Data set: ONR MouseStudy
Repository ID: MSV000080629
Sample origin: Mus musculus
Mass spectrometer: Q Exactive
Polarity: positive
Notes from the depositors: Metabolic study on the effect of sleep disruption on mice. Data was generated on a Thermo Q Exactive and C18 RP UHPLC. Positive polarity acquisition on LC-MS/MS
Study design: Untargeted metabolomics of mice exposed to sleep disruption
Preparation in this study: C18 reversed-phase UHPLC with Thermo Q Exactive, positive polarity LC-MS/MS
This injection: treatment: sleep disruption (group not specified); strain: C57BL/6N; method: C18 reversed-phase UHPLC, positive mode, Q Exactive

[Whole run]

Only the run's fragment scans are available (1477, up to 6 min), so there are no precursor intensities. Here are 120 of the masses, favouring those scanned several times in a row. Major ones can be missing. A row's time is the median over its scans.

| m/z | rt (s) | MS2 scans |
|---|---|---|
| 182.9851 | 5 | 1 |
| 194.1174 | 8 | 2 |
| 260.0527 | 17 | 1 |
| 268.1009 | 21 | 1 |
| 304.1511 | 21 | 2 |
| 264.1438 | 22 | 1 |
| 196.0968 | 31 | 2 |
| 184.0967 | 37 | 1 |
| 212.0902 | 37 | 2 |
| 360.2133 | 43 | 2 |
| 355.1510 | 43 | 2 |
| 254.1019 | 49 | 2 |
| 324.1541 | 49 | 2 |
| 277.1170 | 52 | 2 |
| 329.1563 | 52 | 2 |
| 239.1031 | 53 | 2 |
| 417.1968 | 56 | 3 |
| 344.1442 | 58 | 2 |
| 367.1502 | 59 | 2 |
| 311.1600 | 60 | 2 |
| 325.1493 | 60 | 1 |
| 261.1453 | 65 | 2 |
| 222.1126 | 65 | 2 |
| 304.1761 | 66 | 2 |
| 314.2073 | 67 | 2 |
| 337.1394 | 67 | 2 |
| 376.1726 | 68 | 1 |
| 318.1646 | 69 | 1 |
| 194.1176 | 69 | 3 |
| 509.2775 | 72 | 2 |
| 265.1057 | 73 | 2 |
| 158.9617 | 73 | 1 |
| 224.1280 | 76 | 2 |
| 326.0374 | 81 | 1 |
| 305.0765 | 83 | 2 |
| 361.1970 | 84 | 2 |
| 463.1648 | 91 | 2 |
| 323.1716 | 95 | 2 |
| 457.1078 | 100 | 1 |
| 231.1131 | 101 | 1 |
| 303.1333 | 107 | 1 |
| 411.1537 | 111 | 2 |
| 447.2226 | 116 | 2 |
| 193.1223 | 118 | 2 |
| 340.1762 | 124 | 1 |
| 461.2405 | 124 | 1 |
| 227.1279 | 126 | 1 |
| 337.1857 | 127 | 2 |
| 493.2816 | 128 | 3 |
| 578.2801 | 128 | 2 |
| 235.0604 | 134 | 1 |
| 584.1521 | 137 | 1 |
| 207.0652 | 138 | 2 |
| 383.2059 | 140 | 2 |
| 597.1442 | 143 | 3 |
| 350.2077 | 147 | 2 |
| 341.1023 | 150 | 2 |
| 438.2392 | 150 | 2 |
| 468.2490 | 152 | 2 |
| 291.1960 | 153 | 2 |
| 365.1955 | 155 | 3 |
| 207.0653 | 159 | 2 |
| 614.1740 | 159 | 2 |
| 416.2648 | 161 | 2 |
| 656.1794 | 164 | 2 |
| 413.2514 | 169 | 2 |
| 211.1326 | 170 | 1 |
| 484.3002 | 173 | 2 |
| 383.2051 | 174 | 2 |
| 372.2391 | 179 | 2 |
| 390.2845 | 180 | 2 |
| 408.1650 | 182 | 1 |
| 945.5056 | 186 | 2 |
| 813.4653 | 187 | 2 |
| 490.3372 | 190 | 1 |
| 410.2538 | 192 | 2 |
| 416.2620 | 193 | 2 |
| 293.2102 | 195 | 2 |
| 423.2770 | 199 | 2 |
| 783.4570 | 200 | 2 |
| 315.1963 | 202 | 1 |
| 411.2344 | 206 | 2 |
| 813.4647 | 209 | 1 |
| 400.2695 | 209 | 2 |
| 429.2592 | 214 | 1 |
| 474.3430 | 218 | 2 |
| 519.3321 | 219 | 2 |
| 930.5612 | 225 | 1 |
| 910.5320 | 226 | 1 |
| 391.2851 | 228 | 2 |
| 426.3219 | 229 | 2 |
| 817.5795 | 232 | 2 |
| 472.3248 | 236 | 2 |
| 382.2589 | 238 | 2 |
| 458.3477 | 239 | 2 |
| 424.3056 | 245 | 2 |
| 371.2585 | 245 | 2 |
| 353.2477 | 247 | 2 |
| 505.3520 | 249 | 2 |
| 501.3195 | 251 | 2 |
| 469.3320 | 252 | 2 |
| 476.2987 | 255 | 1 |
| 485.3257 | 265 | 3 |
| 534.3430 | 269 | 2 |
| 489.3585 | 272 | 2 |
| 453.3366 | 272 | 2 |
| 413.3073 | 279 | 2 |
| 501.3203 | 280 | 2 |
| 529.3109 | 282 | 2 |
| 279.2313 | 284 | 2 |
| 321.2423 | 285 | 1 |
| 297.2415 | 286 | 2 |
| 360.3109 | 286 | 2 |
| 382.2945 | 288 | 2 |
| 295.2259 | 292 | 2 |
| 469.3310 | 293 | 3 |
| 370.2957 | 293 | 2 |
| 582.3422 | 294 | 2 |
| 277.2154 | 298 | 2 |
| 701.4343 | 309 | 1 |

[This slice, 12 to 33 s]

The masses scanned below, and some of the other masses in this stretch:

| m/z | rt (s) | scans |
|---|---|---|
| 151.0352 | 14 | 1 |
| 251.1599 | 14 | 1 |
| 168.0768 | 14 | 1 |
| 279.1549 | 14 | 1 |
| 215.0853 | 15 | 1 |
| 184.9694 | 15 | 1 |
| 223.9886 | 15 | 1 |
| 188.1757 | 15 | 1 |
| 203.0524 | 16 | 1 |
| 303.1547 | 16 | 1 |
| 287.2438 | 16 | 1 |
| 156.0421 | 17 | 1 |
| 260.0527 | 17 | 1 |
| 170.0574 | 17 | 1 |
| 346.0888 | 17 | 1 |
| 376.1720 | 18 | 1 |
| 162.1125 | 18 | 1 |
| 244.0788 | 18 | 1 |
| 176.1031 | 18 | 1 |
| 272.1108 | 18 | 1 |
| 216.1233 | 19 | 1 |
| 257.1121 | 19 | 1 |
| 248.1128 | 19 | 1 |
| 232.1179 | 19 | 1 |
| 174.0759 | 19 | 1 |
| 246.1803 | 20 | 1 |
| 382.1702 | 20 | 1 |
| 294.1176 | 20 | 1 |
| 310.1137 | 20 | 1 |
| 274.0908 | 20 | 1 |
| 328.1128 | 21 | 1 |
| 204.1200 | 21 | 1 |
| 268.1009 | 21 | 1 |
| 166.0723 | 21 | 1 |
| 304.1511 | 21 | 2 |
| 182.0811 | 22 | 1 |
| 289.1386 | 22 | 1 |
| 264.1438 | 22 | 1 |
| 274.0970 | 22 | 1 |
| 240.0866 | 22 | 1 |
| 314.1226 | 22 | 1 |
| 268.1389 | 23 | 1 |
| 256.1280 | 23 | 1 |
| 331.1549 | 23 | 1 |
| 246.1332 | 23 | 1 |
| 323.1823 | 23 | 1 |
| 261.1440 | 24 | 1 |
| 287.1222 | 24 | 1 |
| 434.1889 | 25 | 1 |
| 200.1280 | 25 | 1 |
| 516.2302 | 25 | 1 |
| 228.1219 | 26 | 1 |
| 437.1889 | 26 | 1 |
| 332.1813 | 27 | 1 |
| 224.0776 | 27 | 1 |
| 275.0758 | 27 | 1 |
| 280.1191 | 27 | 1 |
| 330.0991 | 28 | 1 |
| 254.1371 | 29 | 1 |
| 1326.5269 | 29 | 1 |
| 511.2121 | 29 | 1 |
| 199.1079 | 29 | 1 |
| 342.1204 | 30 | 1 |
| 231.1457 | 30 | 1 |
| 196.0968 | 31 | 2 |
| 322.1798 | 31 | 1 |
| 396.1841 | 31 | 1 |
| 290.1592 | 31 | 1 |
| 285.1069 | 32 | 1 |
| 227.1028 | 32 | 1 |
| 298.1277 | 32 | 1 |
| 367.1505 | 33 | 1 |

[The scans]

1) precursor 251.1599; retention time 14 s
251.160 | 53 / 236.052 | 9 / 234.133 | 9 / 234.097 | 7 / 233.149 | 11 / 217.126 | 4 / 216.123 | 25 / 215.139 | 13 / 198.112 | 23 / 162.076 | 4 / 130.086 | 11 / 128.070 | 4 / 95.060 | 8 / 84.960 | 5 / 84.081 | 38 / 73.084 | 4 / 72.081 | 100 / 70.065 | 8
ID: C10H23N2O5+; most likely C10H22N2O5 as [M+H]+. No structure assigned. (p = 0.97).
Assigned peaks: 251.160: precursor; 234.133: C10H20NO5+ loss of NH3; 233.149: C10H21N2O4+ loss of H2O; 216.123: C10H18NO4+ loss of H2O + NH3; 215.139: C10H19N2O3+ loss of 2 H2O; 198.112: C10H16NO3+ loss of 2 H2O + NH3; 162.076: C6H12NO4+ loss of C4H11NO; 130.086: C6H12NO2+; 95.060: C5H7N2+; 84.081: C5H10N+; 72.081: C4H10N+; 70.065: C4H8N+
Candidates for C10H22N2O5 [M+H]+, with the chance of each: 0.05 NCCCCNCC(=O)C(O)C(O)C(O)CO (in silico); 0.04 NCCCCNCC1(O)OC(CO)C(O)C1O (in silico); 0.03 NCCCCNCC1(O)OCC(O)C(O)C1O (in silico); 0.88 not listed

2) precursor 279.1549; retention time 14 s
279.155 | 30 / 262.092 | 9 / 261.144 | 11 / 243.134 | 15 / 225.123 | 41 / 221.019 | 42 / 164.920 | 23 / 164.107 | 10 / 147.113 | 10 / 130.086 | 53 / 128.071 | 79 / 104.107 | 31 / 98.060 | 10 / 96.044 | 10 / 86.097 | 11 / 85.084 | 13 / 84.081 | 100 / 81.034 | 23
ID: C11H23N2O6+; most likely C11H22N2O6 as [M+H]+. No structure assigned. (p = 0.98).
Assigned peaks: 279.155: precursor; 261.144: C11H21N2O5+ loss of H2O; 243.134: C11H19N2O4+ loss of 2 H2O; 225.123: C11H17N2O3+ loss of 3 H2O; 164.107: C10H14NO+; 147.113: C6H15N2O2+; 130.086: C6H12NO2+; 128.071: C6H10NO2+; 104.107: C5H14NO+; 98.060: C5H8NO+; 96.044: C5H6NO+; 86.097: C5H12N+; 84.081: C5H10N+; 81.034: C5H5O+
Candidates for C11H22N2O6 [M+H]+, with the chance of each: 0.40 NC(CCCCNCC(=O)C(O)C(O)CO)C(=O)O; 0.23 NC(CCCCNCC1(O)OCC(O)C1O)C(=O)O; 0.37 not listed

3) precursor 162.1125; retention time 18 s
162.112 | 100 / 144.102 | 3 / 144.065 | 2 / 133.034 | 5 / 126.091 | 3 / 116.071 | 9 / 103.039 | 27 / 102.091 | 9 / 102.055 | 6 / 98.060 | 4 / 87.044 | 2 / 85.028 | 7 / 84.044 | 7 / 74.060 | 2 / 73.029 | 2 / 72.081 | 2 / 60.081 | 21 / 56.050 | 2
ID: Composition C7H16NO3+; not identified further. (p = 1.00).
Assigned peaks: 162.112: precursor; 144.102: C7H14NO2+ loss of H2O; 126.091: C7H12NO+ loss of 2 H2O; 116.071: C5H10NO2+ loss of C2H6O; 103.039: C4H7O3+ loss of C3H9N; 102.091: C5H12NO+ loss of C2H4O2; 102.055: C4H8NO2+ loss of C3H8O; 98.060: C5H8NO+; 87.044: C4H7O2+ loss of C3H9NO; 85.028: C4H5O2+; 84.044: C4H6NO+; 74.060: C3H8NO+ loss of C4H8O2; 73.029: C3H5O2+ loss of C4H11NO; 72.081: C4H10N+ loss of C3H6O3; 60.081: C3H10N+; 56.050: C3H6N+

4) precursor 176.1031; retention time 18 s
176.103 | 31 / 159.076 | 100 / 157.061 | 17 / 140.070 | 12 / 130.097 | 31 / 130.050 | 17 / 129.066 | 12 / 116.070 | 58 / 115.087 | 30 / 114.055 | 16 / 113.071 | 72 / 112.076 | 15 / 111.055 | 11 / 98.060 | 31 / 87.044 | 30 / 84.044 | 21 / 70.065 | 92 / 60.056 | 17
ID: [M+H]+ of C6H13N3O3. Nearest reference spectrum Citrulline, NC(=O)NCCCC(N)C(=O)O; the fit is partial, so an isomer is as likely.
Assigned peaks: 176.103: precursor; 159.076: C6H11N2O3+ loss of NH3; 130.097: C5H12N3O+ loss of CH2O2; 116.070: C5H10NO2+ loss of CH4N2O; 115.087: C5H11N2O+ loss of CH3NO2; 114.055: C5H8NO2+ loss of CH6N2O; 113.071: C5H9N2O+ loss of CH5NO2; 70.065: C4H8N+

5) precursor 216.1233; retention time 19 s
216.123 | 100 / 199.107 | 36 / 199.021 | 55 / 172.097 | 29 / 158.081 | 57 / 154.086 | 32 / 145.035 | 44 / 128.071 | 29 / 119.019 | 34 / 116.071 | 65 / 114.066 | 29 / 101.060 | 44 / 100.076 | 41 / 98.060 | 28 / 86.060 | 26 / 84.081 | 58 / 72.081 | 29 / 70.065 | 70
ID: C10H18NO4+; most likely C10H17NO4 as [M+H]+. No structure assigned. (p = 0.80).
Assigned peaks: 216.123: precursor; 172.097: C8H14NO3+ loss of C2H4O; 158.081: C7H12NO3+ loss of C3H6O; 154.086: C8H12NO2+ loss of C2H6O2; 128.071: C6H10NO2+ loss of C4H8O2; 116.071: C5H10NO2+; 101.060: C5H9O2+; 100.076: C5H10NO+; 98.060: C5H8NO+; 86.060: C4H8NO+; 84.081: C5H10N+; 72.081: C4H10N+; 70.065: C4H8N+

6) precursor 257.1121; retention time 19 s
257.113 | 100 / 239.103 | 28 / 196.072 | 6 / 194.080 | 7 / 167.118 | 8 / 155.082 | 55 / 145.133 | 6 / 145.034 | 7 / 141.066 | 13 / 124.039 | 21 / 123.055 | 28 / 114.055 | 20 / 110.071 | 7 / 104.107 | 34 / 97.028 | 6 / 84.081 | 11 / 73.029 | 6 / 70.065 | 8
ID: C11H17N2O5+; most likely C11H16N2O5 as [M+H]+. No structure assigned. (p = 0.71).
Assigned peaks: 257.113: precursor; 239.103: C11H15N2O4+ loss of H2O; 196.072: C10H12O4+•; 194.080: C10H12NO3+ loss of CH5NO2; 167.118: C9H15N2O+ loss of C2H2O4; 155.082: C7H11N2O2+; 141.066: C6H9N2O2+; 124.039: C6H6NO2+; 123.055: C6H7N2O+; 114.055: C5H8NO2+; 104.107: C5H14NO+; 97.028: C5H5O2+; 84.081: C5H10N+; 73.029: C3H5O2+; 70.065: C4H8N+
Candidates for C11H16N2O5 [M+H]+, with the chance of each: 0.11 O=C(O)C1CCCN1C(=O)C1CCCN1C(=O)O; 0.89 not listed

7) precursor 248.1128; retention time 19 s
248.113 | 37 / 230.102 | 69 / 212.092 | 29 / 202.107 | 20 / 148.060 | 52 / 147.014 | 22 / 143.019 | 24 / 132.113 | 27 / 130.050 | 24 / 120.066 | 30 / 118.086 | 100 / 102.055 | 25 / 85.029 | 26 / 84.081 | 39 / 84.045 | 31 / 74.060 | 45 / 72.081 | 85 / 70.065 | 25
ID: C10H18NO6+; most likely C10H17NO6 as [M+H]+. No structure assigned. (p = 0.96).
Assigned peaks: 248.113: precursor; 230.102: C10H16NO5+ loss of H2O; 212.092: C10H14NO4+ loss of 2 H2O; 202.107: C9H16NO4+ loss of CH2O2; 148.060: C5H10NO4+; 130.050: C5H8NO3+; 120.066: C4H10NO3+; 118.086: C5H12NO2+; 102.055: C4H8NO2+; 85.029: C4H5O2+; 84.081: C5H10N+; 84.045: C4H6NO+; 74.060: C3H8NO+; 72.081: C4H10N+; 70.065: C4H8N+

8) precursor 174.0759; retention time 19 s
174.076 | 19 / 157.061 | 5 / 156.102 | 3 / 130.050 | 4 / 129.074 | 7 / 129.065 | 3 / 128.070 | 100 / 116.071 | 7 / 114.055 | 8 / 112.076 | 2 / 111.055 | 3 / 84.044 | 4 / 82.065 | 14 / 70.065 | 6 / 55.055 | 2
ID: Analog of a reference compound (CCC(NC(C)C(=O)O)C(=O)O); mass difference -2.0157, -H2. Ion C7H12NO4+, neutral C7H11NO4. The link is tentative.
Assigned peaks: 174.076: precursor; 128.070: C6H10NO2+ loss of CH2O2; 116.071: C5H10NO2+ loss of C2H2O2; 114.055: C5H8NO2+ loss of C2H4O2; 82.065: C5H8N+ loss of C2H4O4; 70.065: C4H8N+

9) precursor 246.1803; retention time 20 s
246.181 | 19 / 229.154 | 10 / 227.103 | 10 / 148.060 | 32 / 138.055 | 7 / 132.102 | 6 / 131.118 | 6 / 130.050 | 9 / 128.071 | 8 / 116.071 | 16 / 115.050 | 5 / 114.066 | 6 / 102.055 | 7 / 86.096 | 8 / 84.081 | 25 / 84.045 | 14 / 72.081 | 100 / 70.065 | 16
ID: C11H24N3O3+; most likely C11H23N3O3 as [M+H]+. No structure assigned. (p = 0.91).
Assigned peaks: 246.181: precursor; 229.154: C11H21N2O3+ loss of NH3; 132.102: C6H14NO2+; 131.118: C6H15N2O+; 130.050: C5H8NO3+; 128.071: C6H10NO2+; 116.071: C5H10NO2+; 115.050: C4H7N2O2+; 114.066: C4H8N3O+; 102.055: C4H8NO2+; 86.096: C5H12N+; 84.081: C5H10N+; 84.045: C4H6NO+; 72.081: C4H10N+; 70.065: C4H8N+
Candidates for C11H23N3O3 [M+H]+, with the chance of each: 0.06 Lysylvaline, CC(C)C(NC(=O)C(N)CCCCN)C(=O)O; 0.05 Valyllysine, CC(C)C(N)C(=O)NC(CCCCN)C(=O)O; 0.89 not listed

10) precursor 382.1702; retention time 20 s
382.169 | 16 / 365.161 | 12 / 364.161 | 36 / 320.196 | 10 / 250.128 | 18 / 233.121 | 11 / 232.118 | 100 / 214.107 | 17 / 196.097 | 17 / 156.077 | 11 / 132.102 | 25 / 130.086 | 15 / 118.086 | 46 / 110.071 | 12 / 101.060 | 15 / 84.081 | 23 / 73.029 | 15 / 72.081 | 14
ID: C15H28NO10+; most likely C15H27NO10 as [M+H]+. No structure assigned. (p = 0.92).
Assigned peaks: 382.169: precursor; 364.161: C15H26NO9+ loss of H2O; 250.128: C10H20NO6+; 232.118: C10H18NO5+; 214.107: C10H16NO4+; 196.097: C10H14NO3+; 132.102: C6H14NO2+; 130.086: C6H12NO2+; 118.086: C5H12NO2+; 101.060: C5H9O2+; 84.081: C5H10N+; 73.029: C3H5O2+; 72.081: C4H10N+

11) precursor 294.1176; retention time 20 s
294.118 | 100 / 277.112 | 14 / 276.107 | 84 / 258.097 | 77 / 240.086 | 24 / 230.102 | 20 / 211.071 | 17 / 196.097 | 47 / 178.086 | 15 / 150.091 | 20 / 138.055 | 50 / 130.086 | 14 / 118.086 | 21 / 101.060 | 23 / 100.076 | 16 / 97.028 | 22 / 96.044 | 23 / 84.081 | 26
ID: C11H20NO8+; most likely C11H19NO8 as [M+H]+. No structure assigned. (p = 0.96).
Assigned peaks: 294.118: precursor; 276.107: C11H18NO7+ loss of H2O; 258.097: C11H16NO6+ loss of 2 H2O; 240.086: C11H14NO5+ loss of 3 H2O; 230.102: C10H16NO5+ loss of CH2O2 + H2O; 196.097: C10H14NO3+; 178.086: C10H12NO2+; 150.091: C9H12NO+; 138.055: C7H8NO2+; 130.086: C6H12NO2+; 118.086: C5H12NO2+; 101.060: C5H9O2+; 100.076: C5H10NO+; 97.028: C5H5O2+; 96.044: C5H6NO+; 84.081: C5H10N+
Candidates for C11H19NO8 [M+H]+, with the chance of each: 0.14 CC(C)C(NC(=O)C1OC(O)C(O)C(O)C1O)C(=O)O (in silico); 0.03 CC(C)C(NC(=O)C(O)C(O)C(O)C(O)C=O)C(=O)O (in silico); 0.83 not listed

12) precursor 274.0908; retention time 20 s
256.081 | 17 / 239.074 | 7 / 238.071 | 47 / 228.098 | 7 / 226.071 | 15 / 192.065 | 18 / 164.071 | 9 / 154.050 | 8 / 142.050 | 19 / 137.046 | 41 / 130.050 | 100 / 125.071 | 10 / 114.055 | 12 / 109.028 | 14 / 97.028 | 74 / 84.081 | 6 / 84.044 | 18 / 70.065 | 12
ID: Composition C11H16NO7+; not identified further. (p = 0.99).
Assigned peaks: 256.081: C11H14NO6+ loss of H2O; 238.071: C11H12NO5+ loss of 2 H2O; 226.071: C10H12NO5+ loss of CH4O2; 192.065: C10H10NO3+; 164.071: C9H10NO2+; 154.050: C7H8NO3+; 142.050: C6H8NO3+; 130.050: C5H8NO3+; 114.055: C5H8NO2+; 109.028: C6H5O2+; 97.028: C5H5O2+; 84.081: C5H10N+; 84.044: C4H6NO+; 70.065: C4H8N+
Candidates for C11H17NO8 [M+H-H2O]+, with the chance of each: 0.12 N-Fructosyl pyroglutamate, O=C(O)C1CCC(=O)N1CC1(O)OC(CO)C(O)C1O; 0.07 O=C(O)C1CCC(=O)N1CC1(O)OCC(O)C(O)C1O; 0.04 O=C(CN1C(=O)CCC1C(=O)O)C(O)C(O)C(O)CO; 0.77 not listed

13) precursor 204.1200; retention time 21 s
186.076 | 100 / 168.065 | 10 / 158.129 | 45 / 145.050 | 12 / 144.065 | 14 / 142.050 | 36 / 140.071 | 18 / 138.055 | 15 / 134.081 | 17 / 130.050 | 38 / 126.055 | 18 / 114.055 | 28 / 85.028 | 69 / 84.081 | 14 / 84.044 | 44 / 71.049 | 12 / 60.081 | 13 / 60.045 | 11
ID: Small ions: 144.065 C6H10NO3+, 134.081 C5H12NO3+, 130.050 C5H8NO3+, 60.081 C3H10N+.

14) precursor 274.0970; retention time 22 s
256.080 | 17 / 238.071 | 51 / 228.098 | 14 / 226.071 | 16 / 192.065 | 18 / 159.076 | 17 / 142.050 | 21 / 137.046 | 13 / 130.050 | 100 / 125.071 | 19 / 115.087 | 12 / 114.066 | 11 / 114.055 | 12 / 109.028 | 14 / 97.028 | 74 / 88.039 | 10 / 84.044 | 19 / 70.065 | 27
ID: Small ions: 142.050 C6H8NO3+, 130.050 C5H8NO3+, 115.087 C5H11N2O+, 114.055 C5H8NO2+, 88.039 C3H6NO2+, 84.044 C4H6NO+, 70.065 C4H8N+. Possible markers: 84.044 (glutamate or glutamine fragment), 70.065 (proline immonium).

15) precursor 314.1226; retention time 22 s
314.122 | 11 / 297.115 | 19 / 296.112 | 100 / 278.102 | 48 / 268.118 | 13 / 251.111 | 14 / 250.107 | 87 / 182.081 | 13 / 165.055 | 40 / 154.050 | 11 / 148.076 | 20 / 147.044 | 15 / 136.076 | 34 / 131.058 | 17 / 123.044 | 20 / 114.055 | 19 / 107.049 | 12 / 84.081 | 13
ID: C14H20NO7+; most likely C14H19NO7 as [M+H]+. No structure assigned. (p = 0.99).
Assigned peaks: 314.122: precursor; 296.112: C14H18NO6+ loss of H2O; 278.102: C14H16NO5+ loss of 2 H2O; 268.118: C13H18NO5+ loss of CH2O2; 250.107: C13H16NO4+ loss of CH2O2 + H2O; 182.081: C9H12NO3+; 165.055: C9H9O3+; 154.050: C7H8NO3+; 148.076: C9H10NO+; 147.044: C9H7O2+; 136.076: C8H10NO+; 123.044: C7H7O2+; 114.055: C5H8NO2+; 107.049: C7H7O+; 84.081: C5H10N+
Candidates for C14H19NO7 [M+H]+, with the chance of each: 0.13 O=C(O)C(Cc1ccc(O)cc1)NCC1(O)OCC(O)C1O (in silico); 0.06 O=C(O)C(Cc1ccc(O)cc1)NCC(=O)C(O)C(O)CO (in silico); 0.81 not listed

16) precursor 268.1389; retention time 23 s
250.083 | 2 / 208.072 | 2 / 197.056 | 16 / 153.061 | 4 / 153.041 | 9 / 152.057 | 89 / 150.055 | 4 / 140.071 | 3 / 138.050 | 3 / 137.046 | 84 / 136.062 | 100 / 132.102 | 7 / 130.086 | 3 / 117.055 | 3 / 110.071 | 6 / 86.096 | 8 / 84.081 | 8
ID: C11H18N5O3+; most likely C11H17N5O3 as [M+H]+. No structure assigned. (p = 0.81).
Assigned peaks: 197.056: C6H7N5O3+•; 153.041: C5H5N4O2+; 152.057: C5H6N5O+; 137.046: C5H5N4O+; 136.062: C5H6N5+; 132.102: C6H14NO2+; 110.071: C5H8N3+; 86.096: C5H12N+; 84.081: C5H10N+

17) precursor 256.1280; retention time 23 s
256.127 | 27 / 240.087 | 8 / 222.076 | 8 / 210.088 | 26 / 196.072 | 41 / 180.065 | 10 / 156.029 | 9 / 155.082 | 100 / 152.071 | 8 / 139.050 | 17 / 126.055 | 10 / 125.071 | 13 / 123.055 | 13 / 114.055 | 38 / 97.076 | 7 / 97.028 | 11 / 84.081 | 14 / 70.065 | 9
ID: Best ion formula, uncertain: C11H18N3O4+. This scan alone may not settle the call. (p = 0.84).
Assigned peaks: 256.127: precursor; 210.088: C9H12N3O3+ loss of C2H6O; 196.072: C8H10N3O3+ loss of C3H8O; 180.065: C9H10NO3+ loss of C2H8N2O; 156.029: C6H6NO4+; 155.082: C7H11N2O2+; 152.071: C8H10NO2+; 139.050: C6H7N2O2+; 126.055: C6H8NO2+; 125.071: C6H9N2O+; 123.055: C6H7N2O+; 114.055: C5H8NO2+; 97.076: C5H9N2+; 97.028: C5H5O2+; 84.081: C5H10N+; 70.065: C4H8N+

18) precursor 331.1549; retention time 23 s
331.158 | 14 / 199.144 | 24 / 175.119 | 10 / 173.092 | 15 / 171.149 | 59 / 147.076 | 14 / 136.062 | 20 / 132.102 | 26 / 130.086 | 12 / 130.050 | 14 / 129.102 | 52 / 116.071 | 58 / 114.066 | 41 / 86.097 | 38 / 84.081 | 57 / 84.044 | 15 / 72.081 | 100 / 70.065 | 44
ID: Small ions: 147.076 C5H11N2O3+, 130.050 C5H8NO3+, 116.071 C5H10NO2+, 86.097 C5H12N+, 84.081 C5H10N+, 84.044 C4H6NO+, 72.081 C4H10N+, 70.065 C4H8N+. Possible markers: 86.097 (leucine or isoleucine immonium), 84.081 (lysine or pipecolate immonium), 70.065 (proline immonium).

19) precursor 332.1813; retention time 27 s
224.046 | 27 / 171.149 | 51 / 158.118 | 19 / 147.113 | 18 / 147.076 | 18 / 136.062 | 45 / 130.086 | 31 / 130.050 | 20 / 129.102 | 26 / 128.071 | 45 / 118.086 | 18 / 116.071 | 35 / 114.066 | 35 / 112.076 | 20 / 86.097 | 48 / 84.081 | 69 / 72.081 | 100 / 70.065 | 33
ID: C14H26N3O6+; most likely C14H25N3O6 as [M+H]+. No structure assigned. (p = 0.93).
Assigned peaks: 171.149: C9H19N2O+; 158.118: C8H16NO2+; 147.113: C6H15N2O2+; 147.076: C5H11N2O3+; 130.086: C6H12NO2+; 130.050: C5H8NO3+; 129.102: C6H13N2O+; 128.071: C6H10NO2+; 118.086: C5H12NO2+; 116.071: C5H10NO2+; 114.066: C4H8N3O+; 112.076: C6H10NO+; 86.097: C5H12N+; 84.081: C5H10N+; 72.081: C4H10N+; 70.065: C4H8N+
Candidates for C14H25N3O6 [M+H]+, with the chance of each: 0.16 Val-Val-Asp, CC(C)C(N)C(=O)NC(C(=O)NC(CC(=O)O)C(=O)O)C(C)C; 0.84 not listed

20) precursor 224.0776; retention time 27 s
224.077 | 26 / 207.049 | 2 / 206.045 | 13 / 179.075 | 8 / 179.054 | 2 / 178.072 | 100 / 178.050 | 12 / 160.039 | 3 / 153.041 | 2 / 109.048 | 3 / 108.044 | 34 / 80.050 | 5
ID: C8H10N5O3+; most likely C8H9N5O3 as [M+H]+. No structure assigned. (p = 0.97).
Assigned peaks: 224.077: precursor; 178.072: C7H8N5O+ loss of CH2O2; 108.044: C6H6NO+; 80.050: C5H6N+
Candidates for C8H9N5O3 [M+H]+, with the chance of each: 0.43 2-[(6-oxo-1,7-dihydropurin-2-yl)amino]propanoic acid, CC(Nc1nc2nc[nH]c2c(=O)[nH]1)C(=O)O; 0.24 N2-Carboxyethyl-guanine, O=C(O)CCNc1nc2nc[nH]c2c(=O)[nH]1; 0.33 not listed

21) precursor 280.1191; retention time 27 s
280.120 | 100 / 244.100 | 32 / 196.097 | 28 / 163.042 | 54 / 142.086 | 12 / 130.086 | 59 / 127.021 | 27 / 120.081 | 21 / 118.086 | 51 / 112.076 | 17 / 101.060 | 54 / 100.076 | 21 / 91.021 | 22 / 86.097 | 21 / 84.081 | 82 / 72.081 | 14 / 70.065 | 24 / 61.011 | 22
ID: Best ion formula, uncertain: C14H18NO5+. This scan alone may not settle the call. (p = 0.84).
Assigned peaks: 280.120: precursor; 196.097: C10H14NO3+ loss of C4H4O2; 142.086: C7H12NO2+; 130.086: C6H12NO2+; 120.081: C8H10N+; 118.086: C5H12NO2+; 112.076: C6H10NO+; 101.060: C5H9O2+; 100.076: C5H10NO+; 86.097: C5H12N+; 84.081: C5H10N+; 72.081: C4H10N+; 70.065: C4H8N+

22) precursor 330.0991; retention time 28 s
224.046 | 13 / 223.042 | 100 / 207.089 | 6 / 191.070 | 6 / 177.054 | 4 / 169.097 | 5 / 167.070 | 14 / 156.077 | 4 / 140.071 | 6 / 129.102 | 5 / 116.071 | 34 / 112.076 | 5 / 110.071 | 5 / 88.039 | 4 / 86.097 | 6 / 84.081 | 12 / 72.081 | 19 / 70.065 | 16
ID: Small ions: 116.071 C5H10NO2+, 86.097 C5H12N+, 84.081 C5H10N+, 72.081 C4H10N+, 70.065 C4H8N+. Possible markers: 70.065 (proline immonium).

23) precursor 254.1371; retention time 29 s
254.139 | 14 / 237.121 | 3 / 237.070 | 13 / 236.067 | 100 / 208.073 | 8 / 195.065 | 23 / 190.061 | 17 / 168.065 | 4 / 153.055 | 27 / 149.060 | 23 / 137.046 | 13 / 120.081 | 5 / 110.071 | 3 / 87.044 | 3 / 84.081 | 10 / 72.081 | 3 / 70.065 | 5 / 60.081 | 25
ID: Best ion formula, uncertain: C13H20NO4+. The call may need more than this one scan.

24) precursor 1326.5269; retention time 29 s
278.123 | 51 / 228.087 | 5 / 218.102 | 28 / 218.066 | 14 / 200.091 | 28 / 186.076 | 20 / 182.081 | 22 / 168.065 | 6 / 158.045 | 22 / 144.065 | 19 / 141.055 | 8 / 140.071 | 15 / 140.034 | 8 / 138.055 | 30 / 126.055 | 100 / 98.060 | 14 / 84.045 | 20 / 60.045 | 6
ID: Small ions: 144.065 C6H10NO3+, 140.034 C6H6NO3+, 84.045 C4H6NO+, 60.045 C2H6NO+. Possible markers: 84.045 (glutamate or glutamine fragment).

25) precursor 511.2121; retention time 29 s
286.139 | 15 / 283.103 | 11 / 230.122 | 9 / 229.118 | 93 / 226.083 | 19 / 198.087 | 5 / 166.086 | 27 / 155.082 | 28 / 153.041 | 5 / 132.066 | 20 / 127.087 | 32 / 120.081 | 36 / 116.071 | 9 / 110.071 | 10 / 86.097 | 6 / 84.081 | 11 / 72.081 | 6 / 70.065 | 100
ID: Small ions: 132.066 C5H10NO3+, 120.081 C8H10N+, 116.071 C5H10NO2+, 86.097 C5H12N+, 84.081 C5H10N+, 72.081 C4H10N+, 70.065 C4H8N+. Possible markers: 120.081 (phenylalanine immonium), 70.065 (proline immonium).

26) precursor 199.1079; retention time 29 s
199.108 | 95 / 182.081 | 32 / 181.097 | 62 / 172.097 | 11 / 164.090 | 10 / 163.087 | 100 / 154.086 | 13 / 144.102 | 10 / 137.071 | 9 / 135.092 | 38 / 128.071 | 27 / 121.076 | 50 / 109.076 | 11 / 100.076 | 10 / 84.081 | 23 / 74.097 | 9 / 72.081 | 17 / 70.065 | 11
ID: C9H15N2O3+; most likely C9H14N2O3 as [M+H]+. No structure assigned. (p = 0.95).
Assigned peaks: 199.108: precursor; 182.081: C9H12NO3+ loss of NH3; 181.097: C9H13N2O2+ loss of H2O; 172.097: C8H14NO3+ loss of HCN; 163.087: C9H11N2O+ loss of 2 H2O; 154.086: C8H12NO2+ loss of CH3NO; 144.102: C7H14NO2+ loss of C2HNO; 137.071: C7H9N2O+ loss of C2H6O2; 135.092: C8H11N2+ loss of CH2O2 + H2O; 128.071: C6H10NO2+ loss of C3H5NO; 121.076: C7H9N2+ loss of C2H6O3; 109.076: C6H9N2+ loss of C3H6O3; 100.076: C5H10NO+ loss of C4H5NO2; 84.081: C5H10N+; 74.097: C4H12N+; 72.081: C4H10N+; 70.065: C4H8N+
Candidates for C9H14N2O3 [M+H]+, with the chance of each: 0.36 2-Methyl-3-(2',3',4'-trihydroxybutyl)pyrazine, Cc1nccnc1CC(O)C(O)CO; 0.13 4-(6-methylpyrazin-2-yl)butane-1,2,3-triol, Cc1cncc(CC(O)C(O)CO)n1; 0.51 not listed

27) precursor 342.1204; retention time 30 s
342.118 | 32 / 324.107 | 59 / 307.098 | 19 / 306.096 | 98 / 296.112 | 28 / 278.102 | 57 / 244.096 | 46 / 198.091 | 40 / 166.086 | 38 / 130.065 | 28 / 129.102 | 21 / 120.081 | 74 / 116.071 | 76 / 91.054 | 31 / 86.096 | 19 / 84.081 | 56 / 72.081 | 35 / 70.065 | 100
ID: C15H20NO8+; most likely C15H19NO8 as [M+H]+. No structure assigned. (p = 0.96).
Assigned peaks: 342.118: precursor; 324.107: C15H18NO7+ loss of H2O; 306.096: C15H16NO6+ loss of 2 H2O; 296.112: C14H18NO6+ loss of CH2O2; 278.102: C14H16NO5+ loss of CH2O2 + H2O; 244.096: C14H14NO3+; 198.091: C13H12NO+; 166.086: C9H12NO2+; 130.065: C9H8N+; 120.081: C8H10N+; 116.071: C5H10NO2+; 91.054: C7H7+; 86.096: C5H12N+; 84.081: C5H10N+; 72.081: C4H10N+; 70.065: C4H8N+
Candidates for C15H19NO8 [M+H]+, with the chance of each: 0.15 O=C(O)C(Cc1ccccc1)NC(=O)C1OC(O)C(O)C(O)C1O (in silico); 0.03 O=CC(O)C(O)C(O)C(O)C(=O)NC(Cc1ccccc1)C(=O)O (in silico); 0.82 not listed

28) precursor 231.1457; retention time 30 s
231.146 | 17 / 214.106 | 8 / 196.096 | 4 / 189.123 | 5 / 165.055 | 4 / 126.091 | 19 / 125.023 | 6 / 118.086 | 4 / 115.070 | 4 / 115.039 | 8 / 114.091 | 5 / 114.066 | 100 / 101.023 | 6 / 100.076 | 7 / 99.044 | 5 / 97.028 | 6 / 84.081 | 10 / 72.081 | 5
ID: C9H19N4O3+; most likely C9H18N4O3 as [M+H]+. No structure assigned. (p = 0.97). Class: Carboxylic acids and derivatives.
Assigned peaks: 231.146: precursor; 189.123: C8H17N2O3+ loss of CH2N2; 126.091: C7H12NO+; 125.023: C6H5O3+; 118.086: C5H12NO2+; 115.039: C5H7O3+; 114.091: C6H12NO+; 114.066: C4H8N3O+; 101.023: C4H5O3+; 100.076: C5H10NO+; 99.044: C5H7O2+; 97.028: C5H5O2+; 84.081: C5H10N+; 72.081: C4H10N+

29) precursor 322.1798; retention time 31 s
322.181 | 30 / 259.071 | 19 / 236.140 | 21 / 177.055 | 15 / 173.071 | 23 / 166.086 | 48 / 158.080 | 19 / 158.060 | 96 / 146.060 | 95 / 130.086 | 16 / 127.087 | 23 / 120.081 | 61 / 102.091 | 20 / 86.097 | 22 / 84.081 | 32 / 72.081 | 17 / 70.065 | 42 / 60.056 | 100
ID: Formula candidates: C21H24NO2+ 0.79; C13H28N3O4S+ 0.12. If right, neutral C21H23NO2, [M+H]+. If C21H24NO2+: peaks explained: 166.086 C9H12NO2+, 158.060 C10H8NO+, 146.060 C9H8NO+, 130.086 C6H12NO2+, 120.081 C8H10N+, 102.091 C5H12NO+, 86.097 C5H12N+, 84.081 C5H10N+, 72.081 C4H10N+, 70.065 C4H8N+.

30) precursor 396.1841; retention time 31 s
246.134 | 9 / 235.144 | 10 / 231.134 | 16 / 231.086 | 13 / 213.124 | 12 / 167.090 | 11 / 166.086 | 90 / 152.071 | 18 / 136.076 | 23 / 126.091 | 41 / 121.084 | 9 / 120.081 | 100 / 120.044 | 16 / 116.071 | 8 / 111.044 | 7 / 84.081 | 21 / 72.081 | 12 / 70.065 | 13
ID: Best ion formula, uncertain: C16H30NO10+. This scan alone may not settle the call. (p = 0.64).
Assigned peaks: 246.134: C11H20NO5+; 231.086: C10H15O6+; 166.086: C9H12NO2+; 152.071: C8H10NO2+; 136.076: C8H10NO+; 126.091: C7H12NO+; 120.081: C8H10N+; 120.044: C7H6NO+; 116.071: C5H10NO2+; 111.044: C6H7O2+; 84.081: C5H10N+; 72.081: C4H10N+; 70.065: C4H8N+

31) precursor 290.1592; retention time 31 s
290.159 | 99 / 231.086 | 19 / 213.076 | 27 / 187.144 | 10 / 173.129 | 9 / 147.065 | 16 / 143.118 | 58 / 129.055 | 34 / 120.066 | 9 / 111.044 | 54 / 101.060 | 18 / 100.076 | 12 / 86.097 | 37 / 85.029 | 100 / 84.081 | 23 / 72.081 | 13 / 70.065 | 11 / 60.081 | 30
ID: Fragments are those of a acylcarnitine. Mass fits CAR 6:1;O2, C13H23NO6, as [M+H]+. Only the carbons, unsaturation and extra oxygens of the chain are known.
Assigned peaks: 290.159: precursor; 231.086: C10H15O6+ loss of C3H9N; 213.076: C10H13O5+; 147.065: C6H11O4+; 129.055: C6H9O3+; 120.066: C4H10NO3+; 111.044: C6H7O2+; 101.060: C5H9O2+; 100.076: C5H10NO+; 86.097: C5H12N+; 85.029: C4H5O2+; 84.081: C5H10N+; 72.081: C4H10N+; 70.065: C4H8N+; 60.081: C3H10N+

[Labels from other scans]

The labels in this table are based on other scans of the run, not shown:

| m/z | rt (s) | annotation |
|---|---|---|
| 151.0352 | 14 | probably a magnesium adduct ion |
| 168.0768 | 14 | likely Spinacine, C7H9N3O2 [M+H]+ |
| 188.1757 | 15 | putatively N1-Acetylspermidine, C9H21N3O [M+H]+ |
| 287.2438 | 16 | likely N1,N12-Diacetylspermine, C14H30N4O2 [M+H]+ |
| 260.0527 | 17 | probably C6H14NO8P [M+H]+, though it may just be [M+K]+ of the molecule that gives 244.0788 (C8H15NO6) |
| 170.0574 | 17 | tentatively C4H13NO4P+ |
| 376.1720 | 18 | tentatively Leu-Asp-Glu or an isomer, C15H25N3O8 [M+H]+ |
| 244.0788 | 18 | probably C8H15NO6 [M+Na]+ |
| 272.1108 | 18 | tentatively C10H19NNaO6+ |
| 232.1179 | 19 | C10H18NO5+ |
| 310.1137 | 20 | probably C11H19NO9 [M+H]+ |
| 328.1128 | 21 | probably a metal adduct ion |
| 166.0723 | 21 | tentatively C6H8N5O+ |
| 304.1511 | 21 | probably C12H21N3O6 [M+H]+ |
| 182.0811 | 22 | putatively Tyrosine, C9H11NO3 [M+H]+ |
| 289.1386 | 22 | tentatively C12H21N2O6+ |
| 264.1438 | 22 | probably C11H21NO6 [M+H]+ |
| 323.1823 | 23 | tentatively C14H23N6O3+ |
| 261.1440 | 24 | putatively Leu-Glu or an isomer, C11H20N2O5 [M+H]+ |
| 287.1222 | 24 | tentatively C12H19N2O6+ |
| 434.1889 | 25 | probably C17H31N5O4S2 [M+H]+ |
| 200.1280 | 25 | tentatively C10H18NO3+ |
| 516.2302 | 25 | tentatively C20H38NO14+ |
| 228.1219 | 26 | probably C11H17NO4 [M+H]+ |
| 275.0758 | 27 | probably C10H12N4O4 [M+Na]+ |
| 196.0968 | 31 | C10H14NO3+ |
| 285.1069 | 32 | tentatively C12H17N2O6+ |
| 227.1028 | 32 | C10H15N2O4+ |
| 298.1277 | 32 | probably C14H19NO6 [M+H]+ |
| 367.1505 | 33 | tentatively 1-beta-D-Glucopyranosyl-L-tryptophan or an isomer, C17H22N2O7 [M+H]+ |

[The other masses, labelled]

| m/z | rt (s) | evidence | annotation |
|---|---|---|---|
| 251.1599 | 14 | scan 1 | probably C10H22N2O5 [M+H]+ |
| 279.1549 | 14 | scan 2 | probably C11H22N2O6 [M+H]+ |
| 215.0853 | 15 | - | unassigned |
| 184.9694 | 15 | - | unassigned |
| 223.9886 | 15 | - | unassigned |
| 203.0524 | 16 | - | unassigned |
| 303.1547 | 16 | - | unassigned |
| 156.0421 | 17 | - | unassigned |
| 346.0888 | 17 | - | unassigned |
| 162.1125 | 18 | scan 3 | C7H16NO3+ |
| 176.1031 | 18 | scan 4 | tentatively Citrulline or an isomer, C6H13N3O3 [M+H]+ |
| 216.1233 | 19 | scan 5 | probably C10H17NO4 [M+H]+ |
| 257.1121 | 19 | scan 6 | probably C11H16N2O5 [M+H]+ |
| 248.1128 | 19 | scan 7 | probably C10H17NO6 [M+H]+ |
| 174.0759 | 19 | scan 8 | C7H12NO4+ |
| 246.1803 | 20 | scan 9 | probably C11H23N3O3 [M+H]+ |
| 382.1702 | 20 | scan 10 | probably C15H27NO10 [M+H]+ |
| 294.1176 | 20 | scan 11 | probably C11H19NO8 [M+H]+ |
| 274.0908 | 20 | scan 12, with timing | probably [M+H-2H2O]+ of the molecule that gives 310.1137 (C11H19NO9) |
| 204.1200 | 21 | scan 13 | unassigned |
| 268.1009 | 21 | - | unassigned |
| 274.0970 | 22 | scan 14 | unassigned |
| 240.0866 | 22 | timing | probably [M+H-NH3]+ of the molecule that gives 257.1121 (C11H16N2O5) |
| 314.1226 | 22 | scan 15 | probably C14H19NO7 [M+H]+ |
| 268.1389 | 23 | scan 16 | probably C11H17N5O3 [M+H]+ |
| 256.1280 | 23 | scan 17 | tentatively C11H18N3O4+ |
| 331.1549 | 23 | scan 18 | unassigned |
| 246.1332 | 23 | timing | probably [M+H-H2O]+ of the molecule that gives 264.1438 (C11H21NO6) |
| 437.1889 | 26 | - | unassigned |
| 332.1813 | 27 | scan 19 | probably C14H25N3O6 [M+H]+ |
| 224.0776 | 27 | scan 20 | probably C8H9N5O3 [M+H]+ |
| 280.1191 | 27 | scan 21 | tentatively C14H18NO5+ |
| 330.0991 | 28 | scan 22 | unassigned |
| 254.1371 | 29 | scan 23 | tentatively C13H20NO4+ |
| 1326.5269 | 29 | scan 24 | unassigned |
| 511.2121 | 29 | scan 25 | unassigned |
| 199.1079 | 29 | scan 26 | probably C9H14N2O3 [M+H]+ |
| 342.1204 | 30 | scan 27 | probably C15H19NO8 [M+H]+ |
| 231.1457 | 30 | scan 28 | probably C9H18N4O3 [M+H]+ |
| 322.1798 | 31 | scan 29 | unassigned |
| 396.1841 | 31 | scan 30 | tentatively C16H30NO10+ |
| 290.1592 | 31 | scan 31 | CAR 6:1;O2, C13H23NO6 [M+H]+ |

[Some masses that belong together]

- At 19 s, 2 masses probably come from one molecule, C11H16N2O5: 257.1121 [M+H]+ and 240.0866 [M+H-NH3]+.
- At 20 s, 2 masses probably come from one molecule, C11H19NO9: 310.1137 [M+H]+ and 274.0908 [M+H-2H2O]+.
- At 22 s, 2 masses probably come from one molecule, C11H21NO6: 264.1438 [M+H]+ and 246.1332 [M+H-H2O]+.